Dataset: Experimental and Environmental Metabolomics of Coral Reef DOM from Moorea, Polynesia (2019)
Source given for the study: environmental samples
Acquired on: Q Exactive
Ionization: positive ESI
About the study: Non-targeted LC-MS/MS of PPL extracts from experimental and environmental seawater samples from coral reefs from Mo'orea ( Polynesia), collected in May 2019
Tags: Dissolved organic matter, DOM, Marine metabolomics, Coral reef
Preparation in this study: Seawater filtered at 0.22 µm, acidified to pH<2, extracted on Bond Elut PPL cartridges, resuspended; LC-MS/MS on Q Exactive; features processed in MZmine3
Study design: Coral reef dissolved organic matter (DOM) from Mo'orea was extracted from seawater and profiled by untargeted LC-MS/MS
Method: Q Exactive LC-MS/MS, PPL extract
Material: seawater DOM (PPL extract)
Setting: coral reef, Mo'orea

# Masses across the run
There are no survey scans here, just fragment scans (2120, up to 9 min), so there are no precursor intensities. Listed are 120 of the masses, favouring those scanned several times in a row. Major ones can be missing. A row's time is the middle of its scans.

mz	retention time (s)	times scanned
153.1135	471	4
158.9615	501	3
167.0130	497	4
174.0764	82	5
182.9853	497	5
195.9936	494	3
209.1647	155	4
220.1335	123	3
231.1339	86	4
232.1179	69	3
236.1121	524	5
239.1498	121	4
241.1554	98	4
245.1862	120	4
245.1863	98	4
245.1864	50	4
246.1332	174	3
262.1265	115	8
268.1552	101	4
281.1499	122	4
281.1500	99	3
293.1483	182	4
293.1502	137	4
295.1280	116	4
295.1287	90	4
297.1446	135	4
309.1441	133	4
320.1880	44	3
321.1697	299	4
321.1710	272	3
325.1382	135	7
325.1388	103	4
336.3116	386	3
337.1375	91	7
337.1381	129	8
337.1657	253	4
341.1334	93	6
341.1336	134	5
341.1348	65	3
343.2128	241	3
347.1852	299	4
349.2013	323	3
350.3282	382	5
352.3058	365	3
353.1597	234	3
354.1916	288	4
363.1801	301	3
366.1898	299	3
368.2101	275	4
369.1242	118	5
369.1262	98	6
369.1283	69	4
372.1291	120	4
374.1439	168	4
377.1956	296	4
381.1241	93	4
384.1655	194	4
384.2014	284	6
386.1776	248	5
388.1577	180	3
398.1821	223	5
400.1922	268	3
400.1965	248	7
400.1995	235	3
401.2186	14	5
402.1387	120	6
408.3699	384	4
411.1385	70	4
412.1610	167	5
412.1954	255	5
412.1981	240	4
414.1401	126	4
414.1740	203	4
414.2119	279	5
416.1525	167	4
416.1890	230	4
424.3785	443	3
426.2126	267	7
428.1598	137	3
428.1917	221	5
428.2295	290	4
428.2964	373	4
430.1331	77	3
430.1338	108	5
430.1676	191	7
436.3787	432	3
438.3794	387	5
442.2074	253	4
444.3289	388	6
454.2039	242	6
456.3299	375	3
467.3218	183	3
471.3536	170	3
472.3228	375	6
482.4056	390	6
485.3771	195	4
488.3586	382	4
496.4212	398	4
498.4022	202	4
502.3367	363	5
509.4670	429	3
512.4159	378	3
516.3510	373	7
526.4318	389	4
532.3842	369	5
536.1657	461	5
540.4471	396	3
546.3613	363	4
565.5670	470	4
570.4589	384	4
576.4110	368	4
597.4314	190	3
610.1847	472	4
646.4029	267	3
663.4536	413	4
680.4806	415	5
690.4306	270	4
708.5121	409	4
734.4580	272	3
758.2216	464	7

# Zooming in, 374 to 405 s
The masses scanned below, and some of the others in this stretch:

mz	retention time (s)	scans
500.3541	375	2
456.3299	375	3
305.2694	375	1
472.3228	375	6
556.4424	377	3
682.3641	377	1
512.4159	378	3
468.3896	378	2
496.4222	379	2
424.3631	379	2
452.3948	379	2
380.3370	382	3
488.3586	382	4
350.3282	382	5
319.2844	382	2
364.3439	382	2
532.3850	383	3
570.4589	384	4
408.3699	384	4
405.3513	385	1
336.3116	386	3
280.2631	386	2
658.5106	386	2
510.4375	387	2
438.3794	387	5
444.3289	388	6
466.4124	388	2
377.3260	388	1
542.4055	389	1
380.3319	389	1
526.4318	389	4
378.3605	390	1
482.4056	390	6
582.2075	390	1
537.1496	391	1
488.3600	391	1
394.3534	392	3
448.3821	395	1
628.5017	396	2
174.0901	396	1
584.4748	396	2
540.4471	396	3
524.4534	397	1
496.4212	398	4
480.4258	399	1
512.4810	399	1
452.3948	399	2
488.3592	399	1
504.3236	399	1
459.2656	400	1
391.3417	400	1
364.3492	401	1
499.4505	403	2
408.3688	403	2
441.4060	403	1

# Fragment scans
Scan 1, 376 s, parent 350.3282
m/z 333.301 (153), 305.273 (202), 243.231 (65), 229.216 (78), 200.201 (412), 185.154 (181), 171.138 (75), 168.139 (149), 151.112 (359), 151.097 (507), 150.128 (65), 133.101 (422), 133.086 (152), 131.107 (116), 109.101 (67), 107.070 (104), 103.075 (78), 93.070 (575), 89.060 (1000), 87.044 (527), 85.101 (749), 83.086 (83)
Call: Tentative composition C19H44NO4+. A better scan would help confirm this. Estimated probability 0.70.
Assigned peaks: 83.086 C6H11+; 85.101 C6H13+; 87.044 C4H7O2+; 93.070 C7H9+; 103.075 C5H11O2+; 107.070 C4H11O3+; 109.101 C8H13+; 131.107 C7H15O2+; 133.101 C10H13+; 150.128 C10H16N+; 151.097 C6H15O4+; 151.112 C10H15O+; 168.139 C10H18NO+; 171.138 C10H19O2+; 185.154 C11H21O2+; 333.301 C19H41O4+ (NH3 lost)
Chance of each structure for C19H40O4 [M+NH4]+: 2-[2-(2-tridecoxyethoxy)ethoxy]ethanol, CCCCCCCCCCCCCOCCOCCOCCO: 23%; other: 77%

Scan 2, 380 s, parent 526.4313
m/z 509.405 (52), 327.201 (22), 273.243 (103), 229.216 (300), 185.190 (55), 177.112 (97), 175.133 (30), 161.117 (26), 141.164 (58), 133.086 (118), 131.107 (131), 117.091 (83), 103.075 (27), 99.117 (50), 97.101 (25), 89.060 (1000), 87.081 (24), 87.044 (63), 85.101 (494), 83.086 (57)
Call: Tentatively CCCCCCCCCCOCCOCCOCCOCCOCCOCCOCCOC(C)C or a related isomer (C27H56O8, [M+NH4]+). Estimated probability 0.50. Class: Organooxygen compounds.
Assigned peaks: 83.086 C6H11+; 85.101 C6H13+; 87.044 C4H7O2+; 99.117 C7H15+; 117.091 C6H13O2+; 131.107 C7H15O2+; 141.164 C10H21+; 185.190 C12H25O+; 229.216 C14H29O2+; 273.243 C16H33O3+; 509.405 C27H57O8+ (NH3 lost)
Chance of each structure for C27H56O8 [M+NH4]+: CCCCCCCCCCOCCOCCOCCOCCOCCOCCOCCOC(C)C: 13%; other: 87%

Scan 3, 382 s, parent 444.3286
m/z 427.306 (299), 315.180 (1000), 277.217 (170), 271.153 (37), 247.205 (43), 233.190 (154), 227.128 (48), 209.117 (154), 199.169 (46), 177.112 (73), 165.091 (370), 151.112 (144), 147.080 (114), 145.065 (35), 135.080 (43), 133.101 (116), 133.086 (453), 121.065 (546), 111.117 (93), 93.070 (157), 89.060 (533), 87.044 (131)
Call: Low-mass fragments fit 151.112 C10H15O+, 133.101 C10H13+, 133.086 C6H13O3+, 121.065 C8H9O+, 111.117 C8H15+, 93.070 C7H9+, 89.060 C4H9O2+, 87.044 C4H7O2+.

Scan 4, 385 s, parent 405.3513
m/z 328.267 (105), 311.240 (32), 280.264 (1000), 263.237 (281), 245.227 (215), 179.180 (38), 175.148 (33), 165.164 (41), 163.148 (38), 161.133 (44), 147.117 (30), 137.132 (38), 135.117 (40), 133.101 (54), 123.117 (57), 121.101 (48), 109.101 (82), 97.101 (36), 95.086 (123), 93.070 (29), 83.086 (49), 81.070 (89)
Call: Low-mass fragments fit 133.101 C10H13+, 123.117 C9H15+, 109.101 C8H13+, 95.086 C7H11+, 81.070 C6H9+.

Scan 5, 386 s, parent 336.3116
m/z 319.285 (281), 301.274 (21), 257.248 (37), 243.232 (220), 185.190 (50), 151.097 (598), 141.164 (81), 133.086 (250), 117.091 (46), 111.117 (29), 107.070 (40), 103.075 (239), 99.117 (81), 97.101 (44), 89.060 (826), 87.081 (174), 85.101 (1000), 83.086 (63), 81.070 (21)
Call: Tentatively Triethylene Glycol Monododecyl Ether, CCCCCCCCCCCCOCCOCCOCCO or a related isomer (C18H38O4, [M+NH4]+). Estimated probability 0.69. Class: Organooxygen compounds.
Assigned peaks: 83.086 C6H11+; 85.101 C6H13+; 87.081 C5H11O+; 97.101 C7H13+; 99.117 C7H15+; 103.075 C5H11O2+; 117.091 C6H13O2+; 141.164 C10H21+; 151.097 C6H15O4+; 243.232 C15H31O2+; 319.285 C18H39O4+ (NH3 lost)

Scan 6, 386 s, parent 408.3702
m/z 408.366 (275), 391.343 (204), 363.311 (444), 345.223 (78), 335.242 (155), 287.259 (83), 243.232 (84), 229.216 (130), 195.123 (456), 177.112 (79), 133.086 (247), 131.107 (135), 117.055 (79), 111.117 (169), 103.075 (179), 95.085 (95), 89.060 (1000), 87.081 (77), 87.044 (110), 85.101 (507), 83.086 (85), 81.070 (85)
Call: Tentative composition C22H50NO5+. Estimated probability 0.62.
Assigned peaks: 81.070 C6H9+; 83.086 C6H11+; 85.101 C6H13+; 87.044 C4H7O2+; 87.081 C5H11O+; 95.085 C7H11+; 103.075 C5H11O2+; 111.117 C8H15+; 117.055 C5H9O3+; 131.107 C7H15O2+; 195.123 C8H19O5+; 363.311 C20H43O5+ (C2H7N lost); 391.343 C22H47O5+ (NH3 lost); 408.366 precursor
Chance of each structure for C22H46O5 [M+NH4]+: 1-[2-[2-[2-(2-ethoxyethoxy)ethoxy]ethoxy]ethoxy]dodecane, CCCCCCCCCCCCOCCOCCOCCOCCOCC: 9%; 2-[2-[2-(2-tetradecoxyethoxy)ethoxy]ethoxy]ethanol, CCCCCCCCCCCCCCOCCOCCOCCOCCO: 5%; other: 86%

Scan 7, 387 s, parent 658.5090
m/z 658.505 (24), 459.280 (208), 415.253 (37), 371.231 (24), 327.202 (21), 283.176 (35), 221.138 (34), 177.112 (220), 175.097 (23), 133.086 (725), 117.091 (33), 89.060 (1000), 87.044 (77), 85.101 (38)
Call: Ion C33H72NO11+, likely [M+NH4]+ of C33H68O11; structure open. Estimated probability 0.78. Class: Organooxygen compounds.
Assigned peaks: 87.044 C4H7O2+; 89.060 C4H9O2+; 133.086 C6H13O3+; 177.112 C8H17O4+; 459.280 C20H43O11+; 658.505 precursor
Chance of each structure for C33H68O11 [M+NH4]+: C13-Alcohol-10-ethoxylate, CCCCCCCCCCCCCOCCOCCOCCOCCOCCOCCOCCOCCOCCOCCO: 23%; CCCCCCCCCCCC(C)OCCOCCOCCOCCOCCOCCOCCOCCOCCOCCO: 20%; CC(C)CCCCCCCCCCOCCOCCOCCOCCOCCOCCOCCOCCOCCOCCO: 5%; other: 52%

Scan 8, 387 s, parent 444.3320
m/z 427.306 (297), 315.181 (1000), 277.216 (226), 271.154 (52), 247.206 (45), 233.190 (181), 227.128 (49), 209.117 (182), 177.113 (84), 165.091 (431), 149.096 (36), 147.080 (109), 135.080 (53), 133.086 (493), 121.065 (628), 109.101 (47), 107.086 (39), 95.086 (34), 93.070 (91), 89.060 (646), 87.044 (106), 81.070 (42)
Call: [M+NH4]+ of C24H42O6, probably CC(C)(C)CC(C)(C)c1ccc(OCCOCCOCCOCCOCCO)cc1. Estimated probability 0.75. Class: Benzene and substituted derivatives.
Assigned peaks: 81.070 C6H9+; 87.044 C4H7O2+; 93.070 C7H9+; 109.101 C8H13+; 121.065 C8H9O+; 135.080 C9H11O+; 147.080 C10H11O+; 165.091 C10H13O2+; 209.117 C12H17O3+; 227.128 C12H19O4+; 233.190 C16H25O+; 271.154 C14H23O5+; 315.181 C16H27O6+; 427.306 C24H43O6+ (NH3 lost)
Chance of each structure for C24H42O6 [M+NH4]+: CC(C)(C)CC(C)(C)c1ccc(OCCOCCOCCOCCOCCO)cc1: 75%; other: 25%

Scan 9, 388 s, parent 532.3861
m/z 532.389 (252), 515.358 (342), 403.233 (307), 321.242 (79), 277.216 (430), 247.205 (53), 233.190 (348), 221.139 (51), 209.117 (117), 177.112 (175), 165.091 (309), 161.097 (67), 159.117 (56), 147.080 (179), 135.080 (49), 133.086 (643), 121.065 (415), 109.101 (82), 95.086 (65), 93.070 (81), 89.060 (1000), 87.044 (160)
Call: [M+NH4]+ of C28H50O8, probably CC(C)(C)CC(C)(C)c1ccc(OCCOCCOCCOCCOCCOCCOCCO)cc1. Estimated probability 0.77. Class: Benzene and substituted derivatives.
Assigned peaks: 87.044 C4H7O2+; 93.070 C7H9+; 95.086 C7H11+; 109.101 C8H13+; 121.065 C8H9O+; 135.080 C9H11O+; 147.080 C10H11O+; 159.117 C12H15+; 161.097 C11H13O+; 165.091 C10H13O2+; 209.117 C12H17O3+; 233.190 C16H25O+; 247.205 C17H27O+; 277.216 C18H29O2+; 403.233 C20H35O8+; 515.358 C28H51O8+ (NH3 lost); 532.389 precursor
Chance of each structure for C28H50O8 [M+NH4]+: CC(C)(C)CC(C)(C)c1ccc(OCCOCCOCCOCCOCCOCCOCCO)cc1: 77%; other: 23%

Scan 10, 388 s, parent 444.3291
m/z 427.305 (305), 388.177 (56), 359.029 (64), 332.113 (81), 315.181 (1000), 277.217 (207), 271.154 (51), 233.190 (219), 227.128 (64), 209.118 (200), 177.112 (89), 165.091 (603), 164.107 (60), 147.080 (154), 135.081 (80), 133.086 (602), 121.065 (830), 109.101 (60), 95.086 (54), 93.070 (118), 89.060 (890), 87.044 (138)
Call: [M+NH4]+ of C24H42O6, probably CC(C)(C)CC(C)(C)c1ccc(OCCOCCOCCOCCOCCO)cc1. Estimated probability 0.75.
Assigned peaks: 87.044 C4H7O2+; 93.070 C7H9+; 95.086 C7H11+; 109.101 C8H13+; 121.065 C8H9O+; 135.081 C9H11O+; 147.080 C10H11O+; 164.107 C10H14NO+; 165.091 C10H13O2+; 209.118 C12H17O3+; 227.128 C12H19O4+; 233.190 C16H25O+; 271.154 C14H23O5+; 315.181 C16H27O6+; 427.305 C24H43O6+ (NH3 lost)
Chance of each structure for C24H42O6 [M+NH4]+: CC(C)(C)CC(C)(C)c1ccc(OCCOCCOCCOCCOCCO)cc1: 75%; other: 25%

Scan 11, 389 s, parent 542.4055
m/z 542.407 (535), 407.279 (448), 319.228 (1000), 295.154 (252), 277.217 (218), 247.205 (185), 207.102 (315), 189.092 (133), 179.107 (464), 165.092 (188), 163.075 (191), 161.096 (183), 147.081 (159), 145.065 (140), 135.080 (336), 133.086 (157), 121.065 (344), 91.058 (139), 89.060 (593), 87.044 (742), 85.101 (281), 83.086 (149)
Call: Low-mass fragments fit 135.080 C9H11O+, 89.060 C4H9O2+, 87.044 C4H7O2+, 85.101 C6H13+, 83.086 C6H11+.

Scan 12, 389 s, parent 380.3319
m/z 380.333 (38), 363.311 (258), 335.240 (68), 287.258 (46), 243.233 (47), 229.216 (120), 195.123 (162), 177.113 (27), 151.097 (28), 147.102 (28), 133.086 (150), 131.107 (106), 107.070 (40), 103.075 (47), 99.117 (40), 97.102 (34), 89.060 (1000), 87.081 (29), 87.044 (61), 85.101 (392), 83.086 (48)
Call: Low-mass fragments fit 133.086 C6H13O3+, 131.107 C7H15O2+, 89.060 C4H9O2+, 87.044 C4H7O2+, 85.101 C6H13+.

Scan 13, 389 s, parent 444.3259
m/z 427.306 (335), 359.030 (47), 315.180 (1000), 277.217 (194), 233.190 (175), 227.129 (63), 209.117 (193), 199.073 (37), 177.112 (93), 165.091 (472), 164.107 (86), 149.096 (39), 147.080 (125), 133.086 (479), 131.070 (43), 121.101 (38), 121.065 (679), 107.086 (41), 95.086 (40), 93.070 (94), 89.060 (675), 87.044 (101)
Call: Low-mass fragments fit 164.107 C10H14NO+, 133.086 C6H13O3+, 121.065 C8H9O+, 93.070 C7H9+, 89.060 C4H9O2+, 87.044 C4H7O2+.

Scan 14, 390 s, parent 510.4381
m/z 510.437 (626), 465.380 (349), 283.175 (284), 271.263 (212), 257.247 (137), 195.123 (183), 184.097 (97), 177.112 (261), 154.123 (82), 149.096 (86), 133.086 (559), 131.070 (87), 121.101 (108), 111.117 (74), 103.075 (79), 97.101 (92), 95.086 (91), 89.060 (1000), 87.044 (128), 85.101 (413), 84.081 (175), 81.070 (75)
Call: Tentatively CCCCCCCCCCCCCCCOCCOCCOCCOCCOCCOCCO or a related isomer (C27H56O7, [M+NH4]+). Estimated probability 0.51. Class: Organooxygen compounds.
Assigned peaks: 81.070 C6H9+; 85.101 C6H13+; 87.044 C4H7O2+; 95.086 C7H11+; 97.101 C7H13+; 103.075 C5H11O2+; 111.117 C8H15+; 121.101 C9H13+; 131.070 C6H11O3+; 149.096 C10H13O+; 154.123 C9H16NO+; 184.097 C9H14NO3+; 195.123 C8H19O5+; 257.247 C16H33O2+; 271.263 C17H35O2+; 283.175 C12H27O7+; 465.380 C25H53O7+ (C2H7N lost); 510.437 precursor
Chance of each structure for C27H56O7 [M+NH4]+: CCCCCCCCCCCCCCCOCCOCCOCCOCCOCCOCCO: 18%; CCCCCCCCCCCCOCCOCCOCCOCCOCCOCCOC(C)C: 10%; other: 72%

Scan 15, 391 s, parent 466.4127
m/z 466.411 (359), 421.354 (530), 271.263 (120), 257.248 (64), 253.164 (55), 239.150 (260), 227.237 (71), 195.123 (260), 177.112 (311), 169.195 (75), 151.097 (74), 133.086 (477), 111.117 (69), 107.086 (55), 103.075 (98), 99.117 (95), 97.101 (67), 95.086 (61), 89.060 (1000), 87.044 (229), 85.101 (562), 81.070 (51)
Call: Tentatively CCCCCCCCCCCCCCCOCCOCCOCCOCCOCCO or a related isomer (C25H52O6, [M+NH4]+). Estimated probability 0.52. Class: Organooxygen compounds.
Assigned peaks: 81.070 C6H9+; 85.101 C6H13+; 87.044 C4H7O2+; 95.086 C7H11+; 97.101 C7H13+; 99.117 C7H15+; 103.075 C5H11O2+; 107.086 C8H11+; 111.117 C8H15+; 151.097 C6H15O4+; 169.195 C12H25+; 195.123 C8H19O5+; 227.237 C15H31O+; 239.150 C10H23O6+; 253.164 C11H25O6+; 421.354 C23H49O6+ (C2H7N lost); 466.411 precursor
Chance of each structure for C25H52O6 [M+NH4]+: CCCCCCCCCCCCCCCOCCOCCOCCOCCOCCO: 44%; other: 56%

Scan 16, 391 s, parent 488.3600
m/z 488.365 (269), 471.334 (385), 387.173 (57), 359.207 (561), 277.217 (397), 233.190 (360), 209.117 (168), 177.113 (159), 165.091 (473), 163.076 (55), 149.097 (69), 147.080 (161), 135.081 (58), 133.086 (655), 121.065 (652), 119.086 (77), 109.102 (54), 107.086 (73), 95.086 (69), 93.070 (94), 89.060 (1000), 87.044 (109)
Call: [M+NH4]+ of C26H46O7, probably CC(C)(C)CC(C)(C)c1ccc(OCCOCCOCCOCCOCCOCCO)cc1. Estimated probability 0.76. Class: Benzene and substituted derivatives.
Assigned peaks: 87.044 C4H7O2+; 93.070 C7H9+; 95.086 C7H11+; 107.086 C8H11+; 109.102 C8H13+; 119.086 C9H11+; 121.065 C8H9O+; 135.081 C9H11O+; 147.080 C10H11O+; 149.097 C10H13O+; 163.076 C10H11O2+; 165.091 C10H13O2+; 209.117 C12H17O3+; 233.190 C16H25O+; 359.207 C18H31O7+; 471.334 C26H47O7+ (NH3 lost)
Chance of each structure for C26H46O7 [M+NH4]+: CC(C)(C)CC(C)(C)c1ccc(OCCOCCOCCOCCOCCOCCO)cc1: 76%; other: 24%

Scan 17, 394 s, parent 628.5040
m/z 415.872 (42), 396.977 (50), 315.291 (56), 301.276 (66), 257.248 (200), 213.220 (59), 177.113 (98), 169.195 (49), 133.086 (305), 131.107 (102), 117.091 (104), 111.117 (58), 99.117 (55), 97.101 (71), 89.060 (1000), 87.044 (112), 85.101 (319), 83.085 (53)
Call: Tentatively CCCCCCCCCCCCCCOCCOCCOCCOCCOCCOCCOCCOCCOCCO or a related isomer (C32H66O10, [M+NH4]+). Estimated probability 0.52.
Assigned peaks: 83.085 C6H11+; 85.101 C6H13+; 87.044 C4H7O2+; 89.060 C4H9O2+; 97.101 C7H13+; 99.117 C7H15+; 111.117 C8H15+; 117.091 C6H13O2+; 131.107 C7H15O2+; 133.086 C6H13O3+; 169.195 C12H25+; 177.113 C8H17O4+; 257.248 C16H33O2+

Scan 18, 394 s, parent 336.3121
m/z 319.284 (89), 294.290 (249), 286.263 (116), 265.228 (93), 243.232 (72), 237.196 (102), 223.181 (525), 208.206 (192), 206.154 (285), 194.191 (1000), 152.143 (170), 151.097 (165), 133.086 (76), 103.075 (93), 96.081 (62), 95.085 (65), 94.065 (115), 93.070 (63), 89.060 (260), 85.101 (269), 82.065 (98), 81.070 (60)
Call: Tentative composition C18H42NO4+. A better scan would help confirm this. Some main peaks are unassigned, so the spectrum may be mixed.

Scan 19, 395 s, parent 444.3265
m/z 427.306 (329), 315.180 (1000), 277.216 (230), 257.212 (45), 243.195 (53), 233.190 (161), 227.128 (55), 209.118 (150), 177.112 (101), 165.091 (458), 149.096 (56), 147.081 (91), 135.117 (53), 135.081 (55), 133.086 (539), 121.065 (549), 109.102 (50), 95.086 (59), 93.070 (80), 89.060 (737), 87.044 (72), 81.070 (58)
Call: Low-mass fragments fit 149.096 C10H13O+, 135.117 C10H15+, 135.081 C9H11O+, 121.065 C8H9O+, 109.102 C8H13+, 95.086 C7H11+, 93.070 C7H9+, 89.060 C4H9O2+, 87.044 C4H7O2+, 81.070 C6H9+.

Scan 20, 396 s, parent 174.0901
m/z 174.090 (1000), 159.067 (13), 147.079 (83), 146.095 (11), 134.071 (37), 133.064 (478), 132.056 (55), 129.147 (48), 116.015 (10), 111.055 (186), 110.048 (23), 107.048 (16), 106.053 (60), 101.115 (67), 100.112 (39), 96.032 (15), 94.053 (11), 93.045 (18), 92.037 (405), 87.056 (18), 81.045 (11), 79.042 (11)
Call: Losses from the precursor: HCN to 147.079. Low-mass fragments fit 134.071 C7H8N3+, 100.112 C6H14N+.

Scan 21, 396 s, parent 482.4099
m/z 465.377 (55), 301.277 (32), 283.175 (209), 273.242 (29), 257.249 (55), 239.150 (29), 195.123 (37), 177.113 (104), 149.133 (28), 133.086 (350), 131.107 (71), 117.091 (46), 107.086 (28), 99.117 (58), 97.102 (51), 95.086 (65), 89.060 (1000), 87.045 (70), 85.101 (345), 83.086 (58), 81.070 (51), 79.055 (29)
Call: Low-mass fragments fit 133.086 C6H13O3+, 131.107 C7H15O2+, 99.117 C7H15+, 97.102 C7H13+, 95.086 C7H11+, 89.060 C4H9O2+, 87.045 C4H7O2+, 85.101 C6H13+, 83.086 C6H11+, 81.070 C6H9+.

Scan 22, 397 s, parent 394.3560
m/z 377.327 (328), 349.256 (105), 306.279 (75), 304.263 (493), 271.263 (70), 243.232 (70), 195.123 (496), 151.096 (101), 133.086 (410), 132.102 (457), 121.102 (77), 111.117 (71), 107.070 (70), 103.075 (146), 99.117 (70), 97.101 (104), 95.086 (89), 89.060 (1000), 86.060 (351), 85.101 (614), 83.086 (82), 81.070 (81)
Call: Low-mass fragments fit 133.086 C6H13O3+, 132.102 C6H14NO2+, 121.102 C9H13+, 111.117 C8H15+, 107.070 C4H11O3+, 103.075 C5H11O2+, 99.117 C7H15+, 97.101 C7H13+, 95.086 C7H11+, 89.060 C4H9O2+, 86.060 C4H8NO+, 85.101 C6H13+, 83.086 C6H11+, 81.070 C6H9+.

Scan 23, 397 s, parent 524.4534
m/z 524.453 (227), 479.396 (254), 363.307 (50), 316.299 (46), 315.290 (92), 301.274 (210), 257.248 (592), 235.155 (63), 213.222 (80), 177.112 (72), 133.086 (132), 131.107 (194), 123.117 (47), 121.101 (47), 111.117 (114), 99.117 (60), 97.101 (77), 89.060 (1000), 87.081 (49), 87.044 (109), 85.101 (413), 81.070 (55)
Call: Ion C28H62NO7+, likely [M+NH4]+ of C28H58O7; structure open. Estimated probability 0.96. Class: Organooxygen compounds.
Assigned peaks: 81.070 C6H9+; 85.101 C6H13+; 87.044 C4H7O2+; 87.081 C5H11O+; 97.101 C7H13+; 99.117 C7H15+; 111.117 C8H15+; 121.101 C9H13+; 123.117 C9H15+; 131.107 C7H15O2+; 213.222 C14H29O+; 235.155 C11H23O5+; 257.248 C16H33O2+; 479.396 C26H55O7+ (C2H7N lost); 524.453 precursor
Chance of each structure for C28H58O7 [M+NH4]+: CCCCCCCCCCCCOCCOCCOCCOCCOCCOCCOCCCC: 18%; other: 82%

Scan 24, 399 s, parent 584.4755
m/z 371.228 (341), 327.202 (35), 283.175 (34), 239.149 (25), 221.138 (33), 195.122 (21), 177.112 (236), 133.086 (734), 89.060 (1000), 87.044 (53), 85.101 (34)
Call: Tentatively CCCCCCCCCCCCCCOCCOCCOCCOCCOCCOCCOCCOCCO or a related isomer (C30H62O9, [M+NH4]+). Estimated probability 0.63.
Assigned peaks: 87.044 C4H7O2+; 89.060 C4H9O2+; 133.086 C6H13O3+; 177.112 C8H17O4+; 371.228 C16H35O9+

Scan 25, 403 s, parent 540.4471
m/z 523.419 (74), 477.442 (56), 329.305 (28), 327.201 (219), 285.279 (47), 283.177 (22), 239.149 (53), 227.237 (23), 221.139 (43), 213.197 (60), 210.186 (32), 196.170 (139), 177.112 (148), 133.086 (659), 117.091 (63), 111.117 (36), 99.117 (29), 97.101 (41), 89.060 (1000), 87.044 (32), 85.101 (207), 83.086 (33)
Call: Tentatively CCCCCCCCCCCCCCOCCOCCOCCOCCOCCOCCOCCO or a related isomer (C28H58O8, [M+NH4]+). Estimated probability 0.51. Class: Organooxygen compounds.
Assigned peaks: 85.101 C6H13+; 97.101 C7H13+; 117.091 C6H13O2+; 196.170 C12H22NO+; 239.149 C10H23O6+; 285.279 C18H37O2+; 327.201 C14H31O8+; 523.419 C28H59O8+ (NH3 lost)

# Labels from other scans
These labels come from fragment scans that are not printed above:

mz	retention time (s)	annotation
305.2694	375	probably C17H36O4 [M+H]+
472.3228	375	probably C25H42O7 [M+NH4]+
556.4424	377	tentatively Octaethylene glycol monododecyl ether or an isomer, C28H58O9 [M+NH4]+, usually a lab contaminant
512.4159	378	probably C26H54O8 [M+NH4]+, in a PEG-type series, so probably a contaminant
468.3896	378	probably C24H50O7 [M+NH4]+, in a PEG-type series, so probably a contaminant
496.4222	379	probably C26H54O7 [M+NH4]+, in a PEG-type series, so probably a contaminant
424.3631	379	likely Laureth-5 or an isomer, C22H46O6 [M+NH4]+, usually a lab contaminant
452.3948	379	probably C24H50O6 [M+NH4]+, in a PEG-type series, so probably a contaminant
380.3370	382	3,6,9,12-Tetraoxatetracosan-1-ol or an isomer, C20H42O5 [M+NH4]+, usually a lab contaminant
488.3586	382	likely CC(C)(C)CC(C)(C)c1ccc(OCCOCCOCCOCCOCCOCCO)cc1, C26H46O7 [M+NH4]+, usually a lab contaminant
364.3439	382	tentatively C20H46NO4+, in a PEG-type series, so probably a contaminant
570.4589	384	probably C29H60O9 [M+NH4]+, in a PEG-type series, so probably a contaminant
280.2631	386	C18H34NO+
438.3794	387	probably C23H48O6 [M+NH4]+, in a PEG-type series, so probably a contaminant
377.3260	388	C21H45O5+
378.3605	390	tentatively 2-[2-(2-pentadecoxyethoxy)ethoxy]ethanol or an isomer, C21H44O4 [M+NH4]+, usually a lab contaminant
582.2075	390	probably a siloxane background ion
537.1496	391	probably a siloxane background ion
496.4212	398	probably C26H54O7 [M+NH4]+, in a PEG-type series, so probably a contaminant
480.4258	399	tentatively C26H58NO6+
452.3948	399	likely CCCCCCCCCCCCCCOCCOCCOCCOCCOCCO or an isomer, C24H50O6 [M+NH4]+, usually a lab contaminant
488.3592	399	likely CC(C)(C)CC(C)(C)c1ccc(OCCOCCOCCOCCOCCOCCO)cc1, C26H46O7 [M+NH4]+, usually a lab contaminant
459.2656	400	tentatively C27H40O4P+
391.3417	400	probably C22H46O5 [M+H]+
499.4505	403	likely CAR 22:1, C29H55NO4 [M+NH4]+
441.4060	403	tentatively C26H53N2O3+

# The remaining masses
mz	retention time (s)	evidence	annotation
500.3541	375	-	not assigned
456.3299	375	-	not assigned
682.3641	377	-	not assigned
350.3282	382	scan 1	tentatively C19H44NO4+, in a PEG-type series, so probably a contaminant
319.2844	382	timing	probably [M+H]+ of the molecule that gives 336.3116 (tentatively Triethylene Glycol Monododecyl Ether or an isomer), usually a lab contaminant
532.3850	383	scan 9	likely CC(C)(C)CC(C)(C)c1ccc(OCCOCCOCCOCCOCCOCCOCCO)cc1, C28H50O8 [M+NH4]+, usually a lab contaminant
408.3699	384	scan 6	tentatively C22H50NO5+, in a PEG-type series, so probably a contaminant
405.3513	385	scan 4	not assigned
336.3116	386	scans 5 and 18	tentatively Triethylene Glycol Monododecyl Ether or an isomer, C18H38O4 [M+NH4]+, usually a lab contaminant
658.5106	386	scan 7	probably C33H68O11 [M+NH4]+
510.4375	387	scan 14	tentatively CCCCCCCCCCCCCCCOCCOCCOCCOCCOCCOCCO or an isomer, C27H56O7 [M+NH4]+, usually a lab contaminant
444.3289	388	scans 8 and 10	likely CC(C)(C)CC(C)(C)c1ccc(OCCOCCOCCOCCOCCO)cc1, C24H42O6 [M+NH4]+, usually a lab contaminant
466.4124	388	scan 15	tentatively CCCCCCCCCCCCCCCOCCOCCOCCOCCOCCO or an isomer, C25H52O6 [M+NH4]+, usually a lab contaminant
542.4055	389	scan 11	not assigned
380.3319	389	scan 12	not assigned
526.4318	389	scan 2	tentatively CCCCCCCCCCOCCOCCOCCOCCOCCOCCOCCOC(C)C or an isomer, C27H56O8 [M+NH4]+, usually a lab contaminant
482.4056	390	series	probably an ethoxylated polymer, in a series 44.026 Da apart in neutral mass
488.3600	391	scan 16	likely CC(C)(C)CC(C)(C)c1ccc(OCCOCCOCCOCCOCCOCCO)cc1, C26H46O7 [M+NH4]+, usually a lab contaminant
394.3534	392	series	probably an ethoxylated polymer, in a series 44.026 Da apart in neutral mass
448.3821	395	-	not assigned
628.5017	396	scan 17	tentatively CCCCCCCCCCCCCCOCCOCCOCCOCCOCCOCCOCCOCCOCCO or an isomer, C32H66O10 [M+NH4]+, usually a lab contaminant
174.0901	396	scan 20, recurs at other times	not assigned (perhaps background, or a peak's tail)
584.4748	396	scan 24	tentatively CCCCCCCCCCCCCCOCCOCCOCCOCCOCCOCCOCCOCCO or an isomer, C30H62O9 [M+NH4]+, usually a lab contaminant
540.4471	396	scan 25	tentatively CCCCCCCCCCCCCCOCCOCCOCCOCCOCCOCCOCCO or an isomer, C28H58O8 [M+NH4]+, usually a lab contaminant
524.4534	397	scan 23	probably C28H58O7 [M+NH4]+
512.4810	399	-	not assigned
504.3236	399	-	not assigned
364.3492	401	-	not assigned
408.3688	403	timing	probably [M+NH4]+ of the molecule that gives 391.3417 (C22H46O5)

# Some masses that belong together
- At 386 s, 2 masses probably come from one molecule, tentatively Triethylene Glycol Monododecyl Ether or an isomer (C18H38O4), usually a lab contaminant: 336.3116 [M+NH4]+ and 319.2844 [M+H]+.
- At 400 s, 2 masses probably come from one molecule, C22H46O5: 391.3417 [M+H]+ and 408.3688 [M+NH4]+.